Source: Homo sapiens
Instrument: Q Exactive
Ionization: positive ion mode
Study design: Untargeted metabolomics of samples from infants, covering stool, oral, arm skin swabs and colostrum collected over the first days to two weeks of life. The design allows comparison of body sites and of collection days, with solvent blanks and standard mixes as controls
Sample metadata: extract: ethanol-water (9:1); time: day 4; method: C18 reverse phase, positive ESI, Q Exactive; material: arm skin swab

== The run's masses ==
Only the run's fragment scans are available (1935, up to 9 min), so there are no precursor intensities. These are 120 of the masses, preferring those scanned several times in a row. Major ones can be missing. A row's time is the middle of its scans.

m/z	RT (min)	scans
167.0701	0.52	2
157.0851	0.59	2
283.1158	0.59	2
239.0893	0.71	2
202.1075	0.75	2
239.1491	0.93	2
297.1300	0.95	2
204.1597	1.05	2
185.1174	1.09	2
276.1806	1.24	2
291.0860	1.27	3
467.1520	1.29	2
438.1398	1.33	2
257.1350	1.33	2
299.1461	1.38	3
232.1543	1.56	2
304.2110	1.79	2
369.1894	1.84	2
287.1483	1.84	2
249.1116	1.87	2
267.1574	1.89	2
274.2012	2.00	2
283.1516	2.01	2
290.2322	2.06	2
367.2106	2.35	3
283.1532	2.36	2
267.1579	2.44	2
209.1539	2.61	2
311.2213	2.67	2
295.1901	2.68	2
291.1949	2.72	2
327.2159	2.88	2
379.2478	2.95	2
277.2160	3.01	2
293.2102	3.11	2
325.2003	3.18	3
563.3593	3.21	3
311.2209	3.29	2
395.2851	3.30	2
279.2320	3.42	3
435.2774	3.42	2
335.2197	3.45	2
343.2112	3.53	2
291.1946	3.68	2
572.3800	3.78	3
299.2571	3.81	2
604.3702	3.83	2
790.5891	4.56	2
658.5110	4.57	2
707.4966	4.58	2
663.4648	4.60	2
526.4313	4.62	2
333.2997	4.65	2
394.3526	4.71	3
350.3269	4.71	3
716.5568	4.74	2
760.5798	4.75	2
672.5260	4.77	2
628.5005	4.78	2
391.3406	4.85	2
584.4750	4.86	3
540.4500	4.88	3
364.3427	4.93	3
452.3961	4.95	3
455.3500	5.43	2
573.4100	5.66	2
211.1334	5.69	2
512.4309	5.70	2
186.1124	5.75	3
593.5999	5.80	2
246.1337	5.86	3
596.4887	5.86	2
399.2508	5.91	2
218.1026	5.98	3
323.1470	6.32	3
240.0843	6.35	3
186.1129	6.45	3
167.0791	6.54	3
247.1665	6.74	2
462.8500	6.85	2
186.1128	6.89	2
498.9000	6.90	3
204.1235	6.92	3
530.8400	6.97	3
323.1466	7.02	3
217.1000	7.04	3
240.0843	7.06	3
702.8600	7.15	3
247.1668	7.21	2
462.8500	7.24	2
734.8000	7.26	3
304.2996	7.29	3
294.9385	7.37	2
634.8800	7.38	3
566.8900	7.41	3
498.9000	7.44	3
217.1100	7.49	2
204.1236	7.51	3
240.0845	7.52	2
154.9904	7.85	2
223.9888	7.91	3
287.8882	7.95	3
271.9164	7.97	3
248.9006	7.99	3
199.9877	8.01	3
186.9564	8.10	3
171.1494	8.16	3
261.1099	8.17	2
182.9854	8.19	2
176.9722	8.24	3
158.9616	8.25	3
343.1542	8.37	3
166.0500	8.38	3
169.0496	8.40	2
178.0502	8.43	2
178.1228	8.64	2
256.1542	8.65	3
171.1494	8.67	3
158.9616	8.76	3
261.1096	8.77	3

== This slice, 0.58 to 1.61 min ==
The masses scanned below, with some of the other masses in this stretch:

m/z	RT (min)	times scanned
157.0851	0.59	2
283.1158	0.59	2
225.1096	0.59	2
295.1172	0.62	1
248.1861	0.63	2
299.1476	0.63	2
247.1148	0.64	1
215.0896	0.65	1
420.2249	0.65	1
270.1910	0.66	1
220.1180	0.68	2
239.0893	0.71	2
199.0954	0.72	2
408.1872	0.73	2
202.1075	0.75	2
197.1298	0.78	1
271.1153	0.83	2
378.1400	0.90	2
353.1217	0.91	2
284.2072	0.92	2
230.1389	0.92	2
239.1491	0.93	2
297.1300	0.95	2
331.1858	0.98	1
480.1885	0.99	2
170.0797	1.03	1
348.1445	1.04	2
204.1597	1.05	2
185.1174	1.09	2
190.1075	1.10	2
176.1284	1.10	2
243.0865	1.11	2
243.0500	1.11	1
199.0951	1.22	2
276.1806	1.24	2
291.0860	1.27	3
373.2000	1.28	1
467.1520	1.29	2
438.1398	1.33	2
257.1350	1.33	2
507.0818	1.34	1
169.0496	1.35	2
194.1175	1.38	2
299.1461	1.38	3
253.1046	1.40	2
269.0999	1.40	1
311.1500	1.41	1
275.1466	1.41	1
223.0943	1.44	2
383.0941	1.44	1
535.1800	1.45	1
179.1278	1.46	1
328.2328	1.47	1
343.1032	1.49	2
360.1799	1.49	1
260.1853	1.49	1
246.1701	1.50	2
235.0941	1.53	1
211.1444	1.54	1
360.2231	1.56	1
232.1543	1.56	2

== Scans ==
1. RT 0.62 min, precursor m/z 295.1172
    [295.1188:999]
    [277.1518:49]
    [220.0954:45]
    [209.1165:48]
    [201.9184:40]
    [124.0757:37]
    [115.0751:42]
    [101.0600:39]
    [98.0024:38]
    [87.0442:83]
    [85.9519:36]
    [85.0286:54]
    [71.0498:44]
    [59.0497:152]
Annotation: Neutral losses: C3H2O3 to 209.1165. Low-mass fragments fit 87.0442 C4H7O2+, 85.0286 C4H5O2+, 71.0498 C4H7O+, 59.0497 C3H7O+. Candidate ion formulas, none certain: C15H19O6+ 0.86. If right, neutral C15H18O6, [M+H]+.

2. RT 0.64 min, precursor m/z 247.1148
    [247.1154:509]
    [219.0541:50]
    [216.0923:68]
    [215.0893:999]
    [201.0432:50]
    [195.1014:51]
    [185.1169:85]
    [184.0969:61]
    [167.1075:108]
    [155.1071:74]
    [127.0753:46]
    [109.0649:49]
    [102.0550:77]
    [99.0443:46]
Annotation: Neutral losses: CH4O to 215.0893. Ion formula probably C9H20NaO6+. This scan alone may not settle the call. Confidence 0.76.

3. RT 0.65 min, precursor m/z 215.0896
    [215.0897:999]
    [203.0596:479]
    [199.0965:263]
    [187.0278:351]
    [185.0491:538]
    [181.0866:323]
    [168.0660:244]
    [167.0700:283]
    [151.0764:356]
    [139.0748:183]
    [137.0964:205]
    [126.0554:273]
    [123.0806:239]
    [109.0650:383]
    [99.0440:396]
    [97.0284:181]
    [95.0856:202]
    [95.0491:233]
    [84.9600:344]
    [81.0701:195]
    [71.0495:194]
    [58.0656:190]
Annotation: Ion formula probably C8H16NaO5+. This spectrum alone may not be enough to confirm it.

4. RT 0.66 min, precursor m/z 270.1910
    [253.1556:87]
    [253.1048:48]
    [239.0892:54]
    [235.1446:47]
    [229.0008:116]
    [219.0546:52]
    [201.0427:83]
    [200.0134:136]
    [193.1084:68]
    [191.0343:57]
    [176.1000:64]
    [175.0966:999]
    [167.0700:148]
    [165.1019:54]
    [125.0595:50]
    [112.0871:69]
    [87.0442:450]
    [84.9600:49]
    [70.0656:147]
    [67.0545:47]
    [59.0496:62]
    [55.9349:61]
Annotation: Fragment formulas: 193.1084 C8H17O5+, 175.0966 C8H15O4+, 87.0442 C4H7O2+, 59.0496 C3H7O+. Ion formula probably C11H28NO6+. Confidence 0.65.

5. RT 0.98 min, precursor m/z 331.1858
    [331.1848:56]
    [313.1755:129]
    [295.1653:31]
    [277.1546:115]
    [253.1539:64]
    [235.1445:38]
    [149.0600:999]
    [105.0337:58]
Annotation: Peaks explained: 313.1755 C15H25N2O5+, 277.1546 C15H21N2O3+, 253.1539 C13H21N2O3+, 149.0600 C9H9O2+, 105.0337 C7H5O+. Best formula C15H26N2O6 as [M+H]+; not identified further.

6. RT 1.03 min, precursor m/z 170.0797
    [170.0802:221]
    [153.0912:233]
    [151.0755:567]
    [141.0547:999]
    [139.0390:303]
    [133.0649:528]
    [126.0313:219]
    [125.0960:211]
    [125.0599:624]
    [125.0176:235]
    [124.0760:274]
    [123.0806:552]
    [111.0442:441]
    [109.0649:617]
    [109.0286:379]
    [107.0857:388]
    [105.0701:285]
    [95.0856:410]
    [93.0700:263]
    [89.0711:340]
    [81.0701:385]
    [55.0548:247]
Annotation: Fragments: 141.0547 C7H9O3+, 125.0599 C7H9O2+, 111.0442 C6H7O2+, 109.0649 C7H9O+, 95.0856 C7H11+, 81.0701 C6H9+. Ion formula probably C8H12NO3+. Confidence 0.83.

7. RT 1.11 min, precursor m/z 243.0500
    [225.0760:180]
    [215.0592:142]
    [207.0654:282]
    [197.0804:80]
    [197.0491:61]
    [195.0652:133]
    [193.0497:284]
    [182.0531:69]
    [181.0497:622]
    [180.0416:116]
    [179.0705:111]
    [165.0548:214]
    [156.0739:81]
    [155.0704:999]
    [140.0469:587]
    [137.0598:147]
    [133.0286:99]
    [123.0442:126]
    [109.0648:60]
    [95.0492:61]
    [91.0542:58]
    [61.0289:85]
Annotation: Ion C10H11O7+, likely [M+H]+ of C10H10O7; structure open. Confidence 0.71.

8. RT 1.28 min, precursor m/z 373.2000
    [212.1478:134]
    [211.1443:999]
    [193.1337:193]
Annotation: Peaks explained: 211.1443 C11H19N2O2+, 193.1337 C11H17N2O+. Ion formula probably C17H29N2O7+. Confidence 0.61.

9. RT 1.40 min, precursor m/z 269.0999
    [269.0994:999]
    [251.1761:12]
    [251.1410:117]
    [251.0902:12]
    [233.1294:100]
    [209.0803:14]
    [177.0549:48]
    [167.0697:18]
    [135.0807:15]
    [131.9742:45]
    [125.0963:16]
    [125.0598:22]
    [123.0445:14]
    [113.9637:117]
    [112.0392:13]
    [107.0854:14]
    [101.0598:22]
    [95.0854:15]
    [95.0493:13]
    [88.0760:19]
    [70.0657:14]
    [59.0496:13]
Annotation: Neutral losses: H2O to 251.0902. Low-mass fragments fit 107.0854 C8H11+, 95.0854 C7H11+, 88.0760 C4H10NO+, 70.0657 C4H8N+, 59.0496 C3H7O+.

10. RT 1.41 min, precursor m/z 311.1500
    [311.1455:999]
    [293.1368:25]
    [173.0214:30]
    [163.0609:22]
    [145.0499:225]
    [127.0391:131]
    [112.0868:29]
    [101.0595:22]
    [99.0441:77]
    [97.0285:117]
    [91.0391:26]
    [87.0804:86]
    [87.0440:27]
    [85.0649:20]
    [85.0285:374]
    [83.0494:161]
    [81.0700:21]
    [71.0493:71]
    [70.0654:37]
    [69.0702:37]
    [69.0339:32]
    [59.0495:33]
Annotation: Low-mass fragments fit 87.0440 C4H7O2+, 85.0285 C4H5O2+, 69.0702 C5H9+, 59.0495 C3H7O+. Candidate ion formulas, none certain: C16H23O6+ 0.84. If right, neutral C16H22O6, [M+H]+.

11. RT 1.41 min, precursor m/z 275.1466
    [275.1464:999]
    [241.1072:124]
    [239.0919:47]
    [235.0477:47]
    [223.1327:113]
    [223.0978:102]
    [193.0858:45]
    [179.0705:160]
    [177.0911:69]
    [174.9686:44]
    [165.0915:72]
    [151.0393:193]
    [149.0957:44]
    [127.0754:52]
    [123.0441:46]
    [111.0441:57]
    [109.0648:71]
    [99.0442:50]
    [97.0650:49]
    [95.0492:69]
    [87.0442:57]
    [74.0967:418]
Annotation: The ion is C11H24NaO6+. This ion alone may not settle the call.

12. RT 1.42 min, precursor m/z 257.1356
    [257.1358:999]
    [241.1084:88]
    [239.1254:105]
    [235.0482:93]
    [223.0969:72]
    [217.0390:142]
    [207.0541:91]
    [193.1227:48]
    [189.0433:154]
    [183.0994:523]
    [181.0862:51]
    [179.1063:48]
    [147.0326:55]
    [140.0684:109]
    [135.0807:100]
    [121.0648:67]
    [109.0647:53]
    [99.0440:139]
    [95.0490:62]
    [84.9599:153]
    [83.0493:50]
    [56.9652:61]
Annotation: Neutral losses: H2O to 239.1254. Ion formula probably C11H22NaO5+. This scan alone may not settle the call. Confidence 0.68.

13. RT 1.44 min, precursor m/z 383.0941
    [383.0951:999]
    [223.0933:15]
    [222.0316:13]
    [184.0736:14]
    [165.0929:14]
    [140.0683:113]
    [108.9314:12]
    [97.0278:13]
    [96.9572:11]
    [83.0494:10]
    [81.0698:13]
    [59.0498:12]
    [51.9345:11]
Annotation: The ion is C15H20NaO10+. This scan alone may not settle the call.

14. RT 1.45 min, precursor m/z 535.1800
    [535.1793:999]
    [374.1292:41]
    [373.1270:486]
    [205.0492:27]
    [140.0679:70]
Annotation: Neutral losses: C6H10O5 to 373.1270. The ion is C24H32NaO12+. This scan alone may not settle the call. Confidence 0.91.

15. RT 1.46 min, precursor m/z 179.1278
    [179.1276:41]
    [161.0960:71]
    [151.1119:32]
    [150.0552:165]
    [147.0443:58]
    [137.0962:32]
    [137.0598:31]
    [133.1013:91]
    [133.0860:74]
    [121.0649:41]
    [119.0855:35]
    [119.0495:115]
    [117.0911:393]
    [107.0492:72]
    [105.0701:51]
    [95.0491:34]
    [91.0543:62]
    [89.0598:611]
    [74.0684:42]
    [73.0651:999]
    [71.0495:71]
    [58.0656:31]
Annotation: Assigned product ions: 89.0598 C4H9O2+, 73.0651 C4H9O+. [M+H]+ of C8H18O4; a weak lead is 2-[2-(2-Ethoxyethoxy)ethoxy]ethanol, CCOCCOCCOCCO or something close to it. Confidence 0.55. Likely class: Organooxygen compounds.
Candidates for C8H18O4 [M+H]+, with the chance of each:
  0.41 2-[2-(2-Ethoxyethoxy)ethoxy]ethanol, CCOCCOCCOCCO
  0.59 other

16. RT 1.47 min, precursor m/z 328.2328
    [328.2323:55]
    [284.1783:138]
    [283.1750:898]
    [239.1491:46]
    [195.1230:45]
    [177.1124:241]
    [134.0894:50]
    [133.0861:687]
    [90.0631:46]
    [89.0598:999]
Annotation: Neutral losses: C2H7N to 283.1750. Assigned ions: 283.1750 C12H27O7+, 89.0598 C4H9O2+. Tentatively CCOCCOCCOCCOCCOCCOCCO (C14H30O7, [M+NH4]+). Confidence 0.63.
Candidates for C14H30O7 [M+NH4]+, with the chance of each:
  0.63 CCOCCOCCOCCOCCOCCOCCO
  0.37 other

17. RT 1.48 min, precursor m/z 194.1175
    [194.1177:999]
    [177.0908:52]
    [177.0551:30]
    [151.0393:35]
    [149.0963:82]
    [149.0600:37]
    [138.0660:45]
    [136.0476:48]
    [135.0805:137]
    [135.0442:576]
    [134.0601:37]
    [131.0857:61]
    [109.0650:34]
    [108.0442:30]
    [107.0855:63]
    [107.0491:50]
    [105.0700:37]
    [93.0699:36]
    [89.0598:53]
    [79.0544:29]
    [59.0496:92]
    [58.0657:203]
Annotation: Neutral losses: CH3NO to 149.0963, C3H9N to 135.0442. Ion C11H16NO2+, likely [M+H]+ of C11H15NO2; structure open. Confidence 0.89.

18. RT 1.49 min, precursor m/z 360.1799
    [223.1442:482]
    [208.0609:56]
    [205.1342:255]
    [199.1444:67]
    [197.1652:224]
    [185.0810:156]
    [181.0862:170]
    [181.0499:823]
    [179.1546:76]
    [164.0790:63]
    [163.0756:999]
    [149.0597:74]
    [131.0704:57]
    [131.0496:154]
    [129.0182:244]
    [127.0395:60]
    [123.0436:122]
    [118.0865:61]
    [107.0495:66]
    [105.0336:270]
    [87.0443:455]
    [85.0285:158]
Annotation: Ion formula probably C20H26NO5+. Confidence 0.59.
Candidates for C20H22O5 [M+NH4]+, with the chance of each:
  0.17 Di(propylene glycol) dibenzoate, CC(COCC(C)OC(=O)c1ccccc1)OC(=O)c1ccccc1
  0.83 other

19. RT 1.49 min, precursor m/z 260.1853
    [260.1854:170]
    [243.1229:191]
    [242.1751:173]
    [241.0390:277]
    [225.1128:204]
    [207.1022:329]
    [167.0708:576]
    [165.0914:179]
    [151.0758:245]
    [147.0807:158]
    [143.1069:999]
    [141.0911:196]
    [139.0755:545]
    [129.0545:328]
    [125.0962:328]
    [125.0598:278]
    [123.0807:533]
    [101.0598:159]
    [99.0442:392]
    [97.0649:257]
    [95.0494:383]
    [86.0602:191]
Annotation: Neutral losses: H2O to 242.1751. Ion C13H26NO4+, likely [M+NH4]+ of C13H22O4; structure open. This scan alone may not settle the call. Confidence 0.75.

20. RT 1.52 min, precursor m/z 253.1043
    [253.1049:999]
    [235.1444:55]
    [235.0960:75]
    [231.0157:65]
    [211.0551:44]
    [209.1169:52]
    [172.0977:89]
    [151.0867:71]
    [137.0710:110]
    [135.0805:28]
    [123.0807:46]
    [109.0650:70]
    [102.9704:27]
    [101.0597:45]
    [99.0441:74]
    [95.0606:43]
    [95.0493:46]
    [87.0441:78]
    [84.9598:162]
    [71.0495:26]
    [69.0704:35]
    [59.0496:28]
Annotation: Ion C11H18NaO5+, likely [M+Na]+ of C11H18O5; structure open. This scan alone may not settle the call. Confidence 0.87.

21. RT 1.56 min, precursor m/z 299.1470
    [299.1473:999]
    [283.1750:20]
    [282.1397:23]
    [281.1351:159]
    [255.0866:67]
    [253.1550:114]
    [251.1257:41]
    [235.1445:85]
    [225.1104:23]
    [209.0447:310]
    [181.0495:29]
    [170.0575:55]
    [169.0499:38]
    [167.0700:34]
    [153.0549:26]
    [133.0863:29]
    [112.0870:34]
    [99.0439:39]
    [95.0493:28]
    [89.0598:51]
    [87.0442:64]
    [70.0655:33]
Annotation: Low-mass fragments fit 89.0598 C4H9O2+, 87.0442 C4H7O2+, 70.0655 C4H8N+. Commonly read as 89.0598 (polyethylene glycol unit), though other structures fit.

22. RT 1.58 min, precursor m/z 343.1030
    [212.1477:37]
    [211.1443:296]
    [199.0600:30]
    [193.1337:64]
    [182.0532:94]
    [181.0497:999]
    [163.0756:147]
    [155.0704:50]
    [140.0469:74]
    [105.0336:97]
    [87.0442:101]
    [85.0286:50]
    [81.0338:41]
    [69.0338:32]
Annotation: Neutral losses: C6H10O5 to 181.0497. Peaks explained: 181.0497 C9H9O4+, 163.0756 C10H11O2+. [M+H-H2O]+ of C15H20O10; a weak lead is COc1cc(C(=O)OCC2OC(O)C(O)C(O)C2O)cc(OC)c1O or something close to it. Confidence 0.54. Likely class: Tannins.

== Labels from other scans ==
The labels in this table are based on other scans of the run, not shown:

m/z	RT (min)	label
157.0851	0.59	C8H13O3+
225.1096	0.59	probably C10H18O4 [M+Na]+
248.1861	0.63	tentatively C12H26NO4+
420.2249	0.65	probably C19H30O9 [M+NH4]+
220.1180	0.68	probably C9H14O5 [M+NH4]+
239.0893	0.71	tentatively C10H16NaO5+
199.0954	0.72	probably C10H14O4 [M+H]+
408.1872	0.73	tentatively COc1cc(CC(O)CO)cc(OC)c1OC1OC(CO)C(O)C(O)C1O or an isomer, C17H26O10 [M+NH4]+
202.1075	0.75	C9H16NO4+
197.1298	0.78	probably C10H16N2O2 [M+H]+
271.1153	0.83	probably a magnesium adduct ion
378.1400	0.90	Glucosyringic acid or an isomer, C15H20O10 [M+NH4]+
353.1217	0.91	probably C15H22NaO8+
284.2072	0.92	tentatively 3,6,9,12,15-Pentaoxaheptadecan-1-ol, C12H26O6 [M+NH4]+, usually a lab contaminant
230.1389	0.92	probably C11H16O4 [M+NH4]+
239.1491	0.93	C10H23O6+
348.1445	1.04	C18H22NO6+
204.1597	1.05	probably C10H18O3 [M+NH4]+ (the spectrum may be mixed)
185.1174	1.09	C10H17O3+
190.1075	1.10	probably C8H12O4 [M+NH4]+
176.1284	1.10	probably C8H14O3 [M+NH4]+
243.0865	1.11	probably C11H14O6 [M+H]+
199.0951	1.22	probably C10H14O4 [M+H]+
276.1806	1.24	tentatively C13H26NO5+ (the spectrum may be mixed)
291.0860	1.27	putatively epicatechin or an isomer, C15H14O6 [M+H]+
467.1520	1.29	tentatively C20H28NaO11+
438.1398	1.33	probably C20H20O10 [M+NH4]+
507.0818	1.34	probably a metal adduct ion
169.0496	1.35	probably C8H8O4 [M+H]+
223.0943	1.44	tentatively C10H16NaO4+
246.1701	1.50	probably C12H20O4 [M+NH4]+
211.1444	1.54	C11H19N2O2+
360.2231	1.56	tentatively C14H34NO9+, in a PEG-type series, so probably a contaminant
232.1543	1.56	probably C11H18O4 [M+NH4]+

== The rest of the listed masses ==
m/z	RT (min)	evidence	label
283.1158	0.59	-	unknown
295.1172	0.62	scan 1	unknown
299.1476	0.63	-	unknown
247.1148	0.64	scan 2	tentatively C9H20NaO6+
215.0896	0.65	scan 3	tentatively C8H16NaO5+
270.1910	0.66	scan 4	tentatively C11H28NO6+
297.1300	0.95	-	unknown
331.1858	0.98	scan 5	probably C15H26N2O6 [M+H]+
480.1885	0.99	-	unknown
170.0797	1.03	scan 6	tentatively C8H12NO3+
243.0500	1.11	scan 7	probably C10H10O7 [M+H]+
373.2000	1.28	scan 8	tentatively C17H29N2O7+
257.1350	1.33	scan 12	tentatively C11H22NaO5+
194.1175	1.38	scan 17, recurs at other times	probably C11H15NO2 [M+H]+ (perhaps background, or a peak's tail)
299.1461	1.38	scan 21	unknown
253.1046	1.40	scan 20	probably C11H18O5 [M+Na]+
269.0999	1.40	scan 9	unknown
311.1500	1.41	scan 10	unknown
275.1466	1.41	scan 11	probably C11H24NaO6+
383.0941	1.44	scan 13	probably C15H20NaO10+
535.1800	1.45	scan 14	probably C24H32NaO12+
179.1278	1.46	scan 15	tentatively 2-[2-(2-Ethoxyethoxy)ethoxy]ethanol or an isomer, C8H18O4 [M+H]+, usually a lab contaminant
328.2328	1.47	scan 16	tentatively CCOCCOCCOCCOCCOCCOCCO, C14H30O7 [M+NH4]+, usually a lab contaminant
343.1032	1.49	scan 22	tentatively COc1cc(C(=O)OCC2OC(O)C(O)C(O)C2O)cc(OC)c1O or an isomer, C15H20O10 [M+H-H2O]+
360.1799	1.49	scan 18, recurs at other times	tentatively C20H26NO5+ (perhaps background, or a peak's tail)
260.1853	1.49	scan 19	probably C13H22O4 [M+NH4]+
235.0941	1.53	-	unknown